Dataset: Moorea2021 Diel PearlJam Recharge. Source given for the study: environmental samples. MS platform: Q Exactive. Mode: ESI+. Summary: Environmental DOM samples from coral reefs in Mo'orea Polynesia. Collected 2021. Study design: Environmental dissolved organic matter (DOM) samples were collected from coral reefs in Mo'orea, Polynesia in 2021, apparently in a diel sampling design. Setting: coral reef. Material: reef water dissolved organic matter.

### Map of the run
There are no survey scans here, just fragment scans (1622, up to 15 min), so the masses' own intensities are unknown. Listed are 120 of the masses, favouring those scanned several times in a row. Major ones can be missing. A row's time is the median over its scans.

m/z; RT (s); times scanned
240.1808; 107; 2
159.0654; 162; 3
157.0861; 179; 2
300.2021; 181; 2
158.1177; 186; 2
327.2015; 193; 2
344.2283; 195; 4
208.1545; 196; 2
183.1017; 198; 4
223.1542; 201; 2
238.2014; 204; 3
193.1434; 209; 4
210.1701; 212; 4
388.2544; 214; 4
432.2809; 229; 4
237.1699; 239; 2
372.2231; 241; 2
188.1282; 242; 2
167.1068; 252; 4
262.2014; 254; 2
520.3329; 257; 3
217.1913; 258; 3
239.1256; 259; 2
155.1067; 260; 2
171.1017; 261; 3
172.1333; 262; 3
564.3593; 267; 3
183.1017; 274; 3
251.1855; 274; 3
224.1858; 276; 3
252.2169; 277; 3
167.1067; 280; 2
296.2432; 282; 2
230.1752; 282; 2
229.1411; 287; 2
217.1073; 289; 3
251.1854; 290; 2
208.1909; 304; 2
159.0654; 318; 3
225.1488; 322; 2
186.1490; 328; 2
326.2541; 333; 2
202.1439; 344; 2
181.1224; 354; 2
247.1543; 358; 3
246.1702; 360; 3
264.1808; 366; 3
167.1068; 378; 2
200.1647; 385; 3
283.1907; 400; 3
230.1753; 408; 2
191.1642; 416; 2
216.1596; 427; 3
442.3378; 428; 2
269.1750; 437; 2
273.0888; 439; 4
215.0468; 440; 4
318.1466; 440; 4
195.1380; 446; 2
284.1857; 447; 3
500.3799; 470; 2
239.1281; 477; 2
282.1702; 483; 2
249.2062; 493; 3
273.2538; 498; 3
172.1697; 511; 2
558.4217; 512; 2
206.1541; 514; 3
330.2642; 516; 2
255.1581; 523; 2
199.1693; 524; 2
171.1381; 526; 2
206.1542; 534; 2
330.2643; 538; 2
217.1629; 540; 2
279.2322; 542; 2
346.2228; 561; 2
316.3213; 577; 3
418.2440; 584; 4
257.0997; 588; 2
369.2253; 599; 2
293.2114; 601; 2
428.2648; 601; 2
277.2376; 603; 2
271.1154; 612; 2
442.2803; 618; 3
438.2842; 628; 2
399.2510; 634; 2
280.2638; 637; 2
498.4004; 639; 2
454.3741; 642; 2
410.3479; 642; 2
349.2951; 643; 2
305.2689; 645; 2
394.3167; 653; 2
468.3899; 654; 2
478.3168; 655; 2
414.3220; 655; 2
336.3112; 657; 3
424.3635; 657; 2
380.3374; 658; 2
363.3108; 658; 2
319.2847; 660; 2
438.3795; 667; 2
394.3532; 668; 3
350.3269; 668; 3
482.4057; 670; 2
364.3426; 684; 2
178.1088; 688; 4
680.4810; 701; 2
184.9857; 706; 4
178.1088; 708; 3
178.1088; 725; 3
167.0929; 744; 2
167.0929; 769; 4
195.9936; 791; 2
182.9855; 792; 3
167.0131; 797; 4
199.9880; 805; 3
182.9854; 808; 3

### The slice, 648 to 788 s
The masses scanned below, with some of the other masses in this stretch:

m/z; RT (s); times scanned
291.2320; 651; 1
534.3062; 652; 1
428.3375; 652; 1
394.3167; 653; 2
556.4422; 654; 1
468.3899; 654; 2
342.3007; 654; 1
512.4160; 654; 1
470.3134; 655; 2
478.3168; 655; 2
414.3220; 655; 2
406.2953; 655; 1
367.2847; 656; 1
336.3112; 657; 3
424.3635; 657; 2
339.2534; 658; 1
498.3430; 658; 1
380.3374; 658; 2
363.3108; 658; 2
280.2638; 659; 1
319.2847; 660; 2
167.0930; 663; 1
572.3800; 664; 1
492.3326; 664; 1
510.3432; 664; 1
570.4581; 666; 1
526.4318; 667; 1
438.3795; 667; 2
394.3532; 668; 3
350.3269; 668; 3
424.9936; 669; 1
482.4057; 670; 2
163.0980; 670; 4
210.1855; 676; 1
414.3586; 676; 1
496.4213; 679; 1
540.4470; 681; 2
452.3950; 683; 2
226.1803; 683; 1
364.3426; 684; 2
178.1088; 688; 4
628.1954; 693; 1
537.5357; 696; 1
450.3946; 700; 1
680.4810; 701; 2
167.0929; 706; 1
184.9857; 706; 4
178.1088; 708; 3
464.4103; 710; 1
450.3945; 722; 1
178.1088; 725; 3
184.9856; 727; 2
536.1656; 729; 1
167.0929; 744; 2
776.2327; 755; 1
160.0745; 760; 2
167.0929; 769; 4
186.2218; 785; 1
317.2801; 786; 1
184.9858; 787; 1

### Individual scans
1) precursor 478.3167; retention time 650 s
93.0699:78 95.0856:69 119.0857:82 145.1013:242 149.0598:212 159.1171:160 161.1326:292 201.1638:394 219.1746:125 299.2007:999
Composition C27H44NO6+; not identified further. Class: Prenol lipids.
Peaks:
93.0699 = C7H9+
95.0856 = C7H11+
119.0857 = C9H11+
145.1013 = C11H13+
149.0598 = C9H9O2+
159.1171 = C12H15+
161.1326 = C12H17+
201.1638 = C15H21+
219.1746 = C15H23O+
299.2007 = C20H27O2+ (loss of C7H17NO4)

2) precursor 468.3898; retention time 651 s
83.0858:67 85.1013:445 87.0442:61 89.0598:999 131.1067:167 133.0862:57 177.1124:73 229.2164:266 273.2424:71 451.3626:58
C24H54NO7+; most likely C24H50O7 as [M+NH4]+. No structure assigned. Class: Organooxygen compounds.
Peaks:
83.0858 = C6H11+
85.1013 = C6H13+
87.0442 = C4H7O2+
131.1067 = C7H15O2+
229.2164 = C14H29O2+
451.3626 = C24H51O7+ (loss of NH3)

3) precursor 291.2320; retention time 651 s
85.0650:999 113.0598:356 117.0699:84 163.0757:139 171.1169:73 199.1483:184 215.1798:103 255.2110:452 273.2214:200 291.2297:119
Composition C19H31O2+; not identified further.
Peaks:
85.0650 = C5H9O+
113.0598 = C6H9O2+ (loss of C13H22)
117.0699 = C9H9+ (loss of C10H22O2)
163.0757 = C10H11O2+ (loss of C9H20)
215.1798 = C16H23+ (loss of C3H8O2)
255.2110 = C19H27+ (loss of 2 H2O)
273.2214 = C19H29O+ (loss of H2O)
291.2297 = C19H31O2+ precursor

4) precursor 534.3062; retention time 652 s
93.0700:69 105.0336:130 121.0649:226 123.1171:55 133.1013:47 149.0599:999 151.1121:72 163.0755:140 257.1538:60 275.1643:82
Tentative composition C29H44NO8+.
Peaks:
93.0700 = C7H9+
105.0336 = C7H5O+
121.0649 = C8H9O+
123.1171 = C9H15+
133.1013 = C10H13+
149.0599 = C9H9O2+
151.1121 = C10H15O+
163.0755 = C10H11O2+
257.1538 = C17H21O2+
275.1643 = C17H23O3+

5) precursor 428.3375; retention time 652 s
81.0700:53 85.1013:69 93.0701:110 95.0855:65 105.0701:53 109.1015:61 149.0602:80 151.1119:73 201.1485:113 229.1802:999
Tentative composition C24H46NO5+.
Peaks:
81.0700 = C6H9+
85.1013 = C6H13+
93.0701 = C7H9+
95.0855 = C7H11+
105.0701 = C8H9+
109.1015 = C8H13+
149.0602 = C9H9O2+
151.1119 = C10H15O+
201.1485 = C11H21O3+
229.1802 = C13H25O3+ (loss of C11H21NO2)

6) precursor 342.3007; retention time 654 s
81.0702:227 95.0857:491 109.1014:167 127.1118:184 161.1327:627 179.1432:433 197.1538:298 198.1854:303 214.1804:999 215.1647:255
Composition C20H40NO3+; not identified further.
Peaks:
81.0702 = C6H9+
95.0857 = C7H11+
109.1014 = C8H13+
127.1118 = C8H15O+
161.1327 = C12H17+
179.1432 = C12H19O+
197.1538 = C12H21O2+ (loss of C8H19NO)
198.1854 = C12H24NO+ (loss of C8H16O2)
214.1804 = C12H24NO2+ (loss of C8H16O)
215.1647 = C12H23O3+ (loss of C8H17N)

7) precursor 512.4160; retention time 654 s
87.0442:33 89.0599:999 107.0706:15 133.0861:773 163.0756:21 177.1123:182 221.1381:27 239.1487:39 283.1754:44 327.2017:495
C26H58NO8+; most likely C26H54O8 as [M+NH4]+. No structure assigned.
Peaks:
89.0599 = C4H9O2+
133.0861 = C6H13O3+
177.1123 = C8H17O4+
283.1754 = C12H27O7+
327.2017 = C14H31O8+ (loss of C12H27N)

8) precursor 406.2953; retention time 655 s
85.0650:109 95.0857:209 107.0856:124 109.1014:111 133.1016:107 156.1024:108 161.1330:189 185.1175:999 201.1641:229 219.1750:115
Tentative composition C24H40NO4+.
Peaks:
85.0650 = C5H9O+
95.0857 = C7H11+
107.0856 = C8H11+
109.1014 = C8H13+
133.1016 = C10H13+
156.1024 = C8H14NO2+
161.1330 = C12H17+
185.1175 = C10H17O3+
201.1641 = C15H21+
219.1750 = C15H23O+ (loss of C9H17NO3)

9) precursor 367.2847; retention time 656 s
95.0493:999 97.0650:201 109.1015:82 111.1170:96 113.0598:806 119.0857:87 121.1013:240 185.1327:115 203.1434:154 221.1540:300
Composition C22H39O4+; not identified further.
Peaks:
95.0493 = C6H7O+
97.0650 = C6H9O+
109.1015 = C8H13+
111.1170 = C8H15+
113.0598 = C6H9O2+
119.0857 = C9H11+
121.1013 = C9H13+
185.1327 = C14H17+
221.1540 = C14H21O2+ (loss of C8H18O2)

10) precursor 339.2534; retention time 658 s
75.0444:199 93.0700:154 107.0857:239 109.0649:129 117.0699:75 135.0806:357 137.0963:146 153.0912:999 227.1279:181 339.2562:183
Composition C20H35O4+; not identified further.
Peaks:
75.0444 = C3H7O2+
93.0700 = C7H9+
107.0857 = C8H11+
109.0649 = C7H9O+
117.0699 = C9H9+
135.0806 = C9H11O+
137.0963 = C9H13O+
153.0912 = C9H13O2+ (loss of C11H22O2)
227.1279 = C12H19O4+ (loss of C8H16)
339.2562 = C20H35O4+ precursor

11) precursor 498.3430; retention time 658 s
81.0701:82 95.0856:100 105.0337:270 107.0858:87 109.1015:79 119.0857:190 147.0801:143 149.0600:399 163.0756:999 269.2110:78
Tentative composition C27H48NO7+.
Peaks:
81.0701 = C6H9+
95.0856 = C7H11+
105.0337 = C7H5O+
107.0858 = C8H11+
109.1015 = C8H13+
119.0857 = C9H11+
147.0801 = C10H11O+
149.0600 = C9H9O2+
163.0756 = C10H11O2+
269.2110 = C16H29O3+

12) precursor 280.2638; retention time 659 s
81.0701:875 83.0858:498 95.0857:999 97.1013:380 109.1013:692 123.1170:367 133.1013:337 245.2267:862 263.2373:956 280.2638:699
Composition C18H34NO+; not identified further. Class: Fatty Acyls.
Peaks:
81.0701 = C6H9+ (loss of C12H25NO)
83.0858 = C6H11+ (loss of C12H23NO)
95.0857 = C7H11+ (loss of C11H23NO)
97.1013 = C7H13+ (loss of C11H21NO)
109.1013 = C8H13+ (loss of C10H21NO)
123.1170 = C9H15+ (loss of C9H19NO)
133.1013 = C10H13+
245.2267 = C18H29+ (loss of H2O + NH3)
263.2373 = C18H31O+ (loss of NH3)
280.2638 = C18H34NO+ precursor

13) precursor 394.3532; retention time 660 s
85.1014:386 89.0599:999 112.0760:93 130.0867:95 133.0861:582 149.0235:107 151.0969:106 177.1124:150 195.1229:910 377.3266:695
C21H48NO5+; most likely C21H44O5 as [M+NH4]+. No structure assigned. Class: Organooxygen compounds.
Peaks:
85.1014 = C6H13+
151.0969 = C6H15O4+
195.1229 = C8H19O5+ (loss of C13H29N)
377.3266 = C21H45O5+ (loss of NH3)

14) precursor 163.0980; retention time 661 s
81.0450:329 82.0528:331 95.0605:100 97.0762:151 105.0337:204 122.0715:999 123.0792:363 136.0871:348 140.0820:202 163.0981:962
Composition C8H11N4+; not identified further.
Peaks:
81.0450 = C4H5N2+ (loss of C4H6N2)
95.0605 = C5H7N2+ (loss of C3H4N2)
97.0762 = C5H9N2+ (loss of C3H2N2)
122.0715 = C6H8N3+ (loss of C2H3N)
123.0792 = C6H9N3+•
136.0871 = C7H10N3+ (loss of HCN)
163.0981 = C8H11N4+ precursor

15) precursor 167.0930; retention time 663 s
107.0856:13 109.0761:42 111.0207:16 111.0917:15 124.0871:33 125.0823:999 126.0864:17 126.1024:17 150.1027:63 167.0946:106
C7H11N4O+; most likely C7H10N4O as [M+H]+. No structure assigned. Class: Organonitrogen compounds.
Peaks:
109.0761 = C6H9N2+ (loss of CH2N2O)
125.0823 = C5H9N4+ (loss of C2H2O)
167.0946 = C7H11N4O+ precursor
Ranked candidates for C7H10N4O [M+H]+:
CC(=O)Nc1nc(C)nc(C)n1 (in silico): 6%
CC(=O)Nc1nnc(C)c(C)n1 (in silico): 5%
N-[6-(methylamino)pyrimidin-4-yl]acetamide, CNc1cc(NC(C)=O)ncn1: 4%
something else: 85%

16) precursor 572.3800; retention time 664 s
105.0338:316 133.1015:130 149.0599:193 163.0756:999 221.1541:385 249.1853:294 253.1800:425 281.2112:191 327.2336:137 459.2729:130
Ranked ion formulas (unconfirmed): C30H54NO9+ 0.79. If C30H54NO9+: fragment formulas: 281.2112 C17H29O3+, 253.1800 C15H25O3+, 249.1853 C16H25O2+, 221.1541 C14H21O2+, 163.0756 C10H11O2+, 149.0599 C9H9O2+, 133.1015 C10H13+, 105.0338 C7H5O+.

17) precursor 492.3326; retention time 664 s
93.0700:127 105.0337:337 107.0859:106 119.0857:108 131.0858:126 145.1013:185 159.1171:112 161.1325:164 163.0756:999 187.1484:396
Composition C28H46NO6+; not identified further.
Peaks:
93.0700 = C7H9+
105.0337 = C7H5O+
107.0859 = C8H11+
119.0857 = C9H11+
131.0858 = C10H11+
145.1013 = C11H13+
159.1171 = C12H15+
161.1325 = C12H17+
163.0756 = C10H11O2+
187.1484 = C14H19+

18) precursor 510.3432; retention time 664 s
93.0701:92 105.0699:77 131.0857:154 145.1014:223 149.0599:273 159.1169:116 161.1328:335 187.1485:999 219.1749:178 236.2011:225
Tentative composition C28H48NO7+.
Peaks:
93.0701 = C7H9+
105.0699 = C8H9+
131.0857 = C10H11+
145.1014 = C11H13+
149.0599 = C9H9O2+
159.1169 = C12H15+
161.1328 = C12H17+
187.1485 = C14H19+
219.1749 = C15H23O+
236.2011 = C15H26NO+

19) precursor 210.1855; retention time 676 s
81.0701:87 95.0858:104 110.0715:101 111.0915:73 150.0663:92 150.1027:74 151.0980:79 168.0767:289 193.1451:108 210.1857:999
Composition C13H24NO+; not identified further. This ion alone may not settle the call.

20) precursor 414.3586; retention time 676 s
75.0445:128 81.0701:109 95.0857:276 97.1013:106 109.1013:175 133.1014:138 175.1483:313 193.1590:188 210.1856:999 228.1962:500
Tentative composition C24H48NO4+.
Peaks:
75.0445 = C3H7O2+
81.0701 = C6H9+
95.0857 = C7H11+
97.1013 = C7H13+
109.1013 = C8H13+
133.1014 = C10H13+
175.1483 = C13H19+
193.1590 = C13H21O+
210.1856 = C13H24NO+
228.1962 = C13H26NO2+ (loss of C11H22O2)

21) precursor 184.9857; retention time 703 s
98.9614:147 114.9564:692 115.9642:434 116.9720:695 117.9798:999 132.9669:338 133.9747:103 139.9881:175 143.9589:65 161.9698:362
Likely inorganic or metal-containing ion.

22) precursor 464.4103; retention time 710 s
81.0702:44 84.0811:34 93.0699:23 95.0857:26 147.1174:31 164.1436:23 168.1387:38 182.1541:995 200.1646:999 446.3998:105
Composition C29H54NO3+; not identified further.
Peaks:
81.0702 = C6H9+
182.1541 = C11H20NO+
200.1646 = C11H22NO2+
446.3998 = C29H52NO2+ (loss of H2O)

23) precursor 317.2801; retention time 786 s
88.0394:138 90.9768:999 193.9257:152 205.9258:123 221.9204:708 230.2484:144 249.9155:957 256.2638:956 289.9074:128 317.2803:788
Low-mass fragments fit 88.0394 C3H6NO2+.

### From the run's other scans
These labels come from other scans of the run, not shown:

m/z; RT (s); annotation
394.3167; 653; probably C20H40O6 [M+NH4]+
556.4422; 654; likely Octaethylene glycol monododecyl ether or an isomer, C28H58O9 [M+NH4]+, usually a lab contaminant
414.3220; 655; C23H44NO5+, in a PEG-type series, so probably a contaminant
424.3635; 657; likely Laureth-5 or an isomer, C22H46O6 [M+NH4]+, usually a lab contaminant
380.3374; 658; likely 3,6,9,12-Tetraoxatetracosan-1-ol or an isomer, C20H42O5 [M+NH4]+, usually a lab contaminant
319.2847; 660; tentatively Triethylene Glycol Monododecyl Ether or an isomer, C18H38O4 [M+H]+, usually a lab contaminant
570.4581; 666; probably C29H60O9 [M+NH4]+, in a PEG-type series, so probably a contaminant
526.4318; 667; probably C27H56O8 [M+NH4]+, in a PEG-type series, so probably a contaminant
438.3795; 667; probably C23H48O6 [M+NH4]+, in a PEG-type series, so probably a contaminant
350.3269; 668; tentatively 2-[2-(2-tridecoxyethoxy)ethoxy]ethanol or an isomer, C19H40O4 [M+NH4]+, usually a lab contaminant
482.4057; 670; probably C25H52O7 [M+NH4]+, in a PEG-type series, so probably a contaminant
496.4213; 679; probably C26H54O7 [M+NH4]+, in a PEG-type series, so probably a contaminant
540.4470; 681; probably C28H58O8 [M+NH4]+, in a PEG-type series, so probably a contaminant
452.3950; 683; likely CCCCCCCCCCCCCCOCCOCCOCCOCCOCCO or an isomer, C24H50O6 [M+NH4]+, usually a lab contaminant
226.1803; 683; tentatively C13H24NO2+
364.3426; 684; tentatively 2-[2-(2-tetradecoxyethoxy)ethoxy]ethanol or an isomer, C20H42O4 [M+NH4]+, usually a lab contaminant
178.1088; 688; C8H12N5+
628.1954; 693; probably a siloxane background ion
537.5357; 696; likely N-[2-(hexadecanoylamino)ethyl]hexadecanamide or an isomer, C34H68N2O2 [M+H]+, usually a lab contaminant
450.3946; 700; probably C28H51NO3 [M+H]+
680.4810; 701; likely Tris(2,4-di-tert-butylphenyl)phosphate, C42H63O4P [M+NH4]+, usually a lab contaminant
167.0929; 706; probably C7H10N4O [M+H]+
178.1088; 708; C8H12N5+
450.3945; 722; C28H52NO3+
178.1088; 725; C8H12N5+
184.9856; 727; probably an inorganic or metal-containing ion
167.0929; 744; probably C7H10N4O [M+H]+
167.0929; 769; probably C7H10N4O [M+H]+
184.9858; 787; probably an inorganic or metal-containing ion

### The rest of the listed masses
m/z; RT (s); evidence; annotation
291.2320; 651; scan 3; C19H31O2+
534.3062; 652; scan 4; tentatively C29H44NO8+
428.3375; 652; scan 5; tentatively C24H46NO5+
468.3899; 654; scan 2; probably C24H50O7 [M+NH4]+, in a PEG-type series, so probably a contaminant
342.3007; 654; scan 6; C20H40NO3+
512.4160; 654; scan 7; probably C26H54O8 [M+NH4]+, in a PEG-type series, so probably a contaminant
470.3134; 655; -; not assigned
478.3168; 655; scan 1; C27H44NO6+
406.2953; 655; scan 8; tentatively C24H40NO4+
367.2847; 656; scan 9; C22H39O4+
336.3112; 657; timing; probably [M+NH4]+ of the molecule that gives 319.2847 (tentatively Triethylene Glycol Monododecyl Ether or an isomer), usually a lab contaminant
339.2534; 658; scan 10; C20H35O4+
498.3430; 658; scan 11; tentatively C27H48NO7+
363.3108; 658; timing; probably [M+H]+ of the molecule that gives 380.3374 (likely 3,6,9,12-Tetraoxatetracosan-1-ol or an isomer), usually a lab contaminant
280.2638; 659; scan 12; C18H34NO+
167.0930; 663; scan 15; probably C7H10N4O [M+H]+
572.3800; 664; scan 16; not assigned
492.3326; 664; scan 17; C28H46NO6+
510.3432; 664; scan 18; tentatively C28H48NO7+
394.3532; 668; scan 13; probably C21H44O5 [M+NH4]+, in a PEG-type series, so probably a contaminant
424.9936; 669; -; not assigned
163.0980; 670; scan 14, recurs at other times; C8H11N4+ (perhaps background, or a peak's tail)
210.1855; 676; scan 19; probably C13H24NO+
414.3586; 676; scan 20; tentatively C24H48NO4+
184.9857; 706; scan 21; probably an inorganic or metal-containing ion
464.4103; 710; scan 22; C29H54NO3+
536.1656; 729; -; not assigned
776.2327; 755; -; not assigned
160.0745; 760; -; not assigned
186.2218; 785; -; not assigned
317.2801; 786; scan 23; not assigned

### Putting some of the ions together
- At 658 s, 2 masses probably come from one molecule, likely 3,6,9,12-Tetraoxatetracosan-1-ol or an isomer (C20H42O5), usually a lab contaminant: 380.3374 [M+NH4]+ and 363.3108 [M+H]+.
- At 660 s, 2 masses probably come from one molecule, tentatively Triethylene Glycol Monododecyl Ether or an isomer (C18H38O4), usually a lab contaminant: 319.2847 [M+H]+ and 336.3112 [M+NH4]+.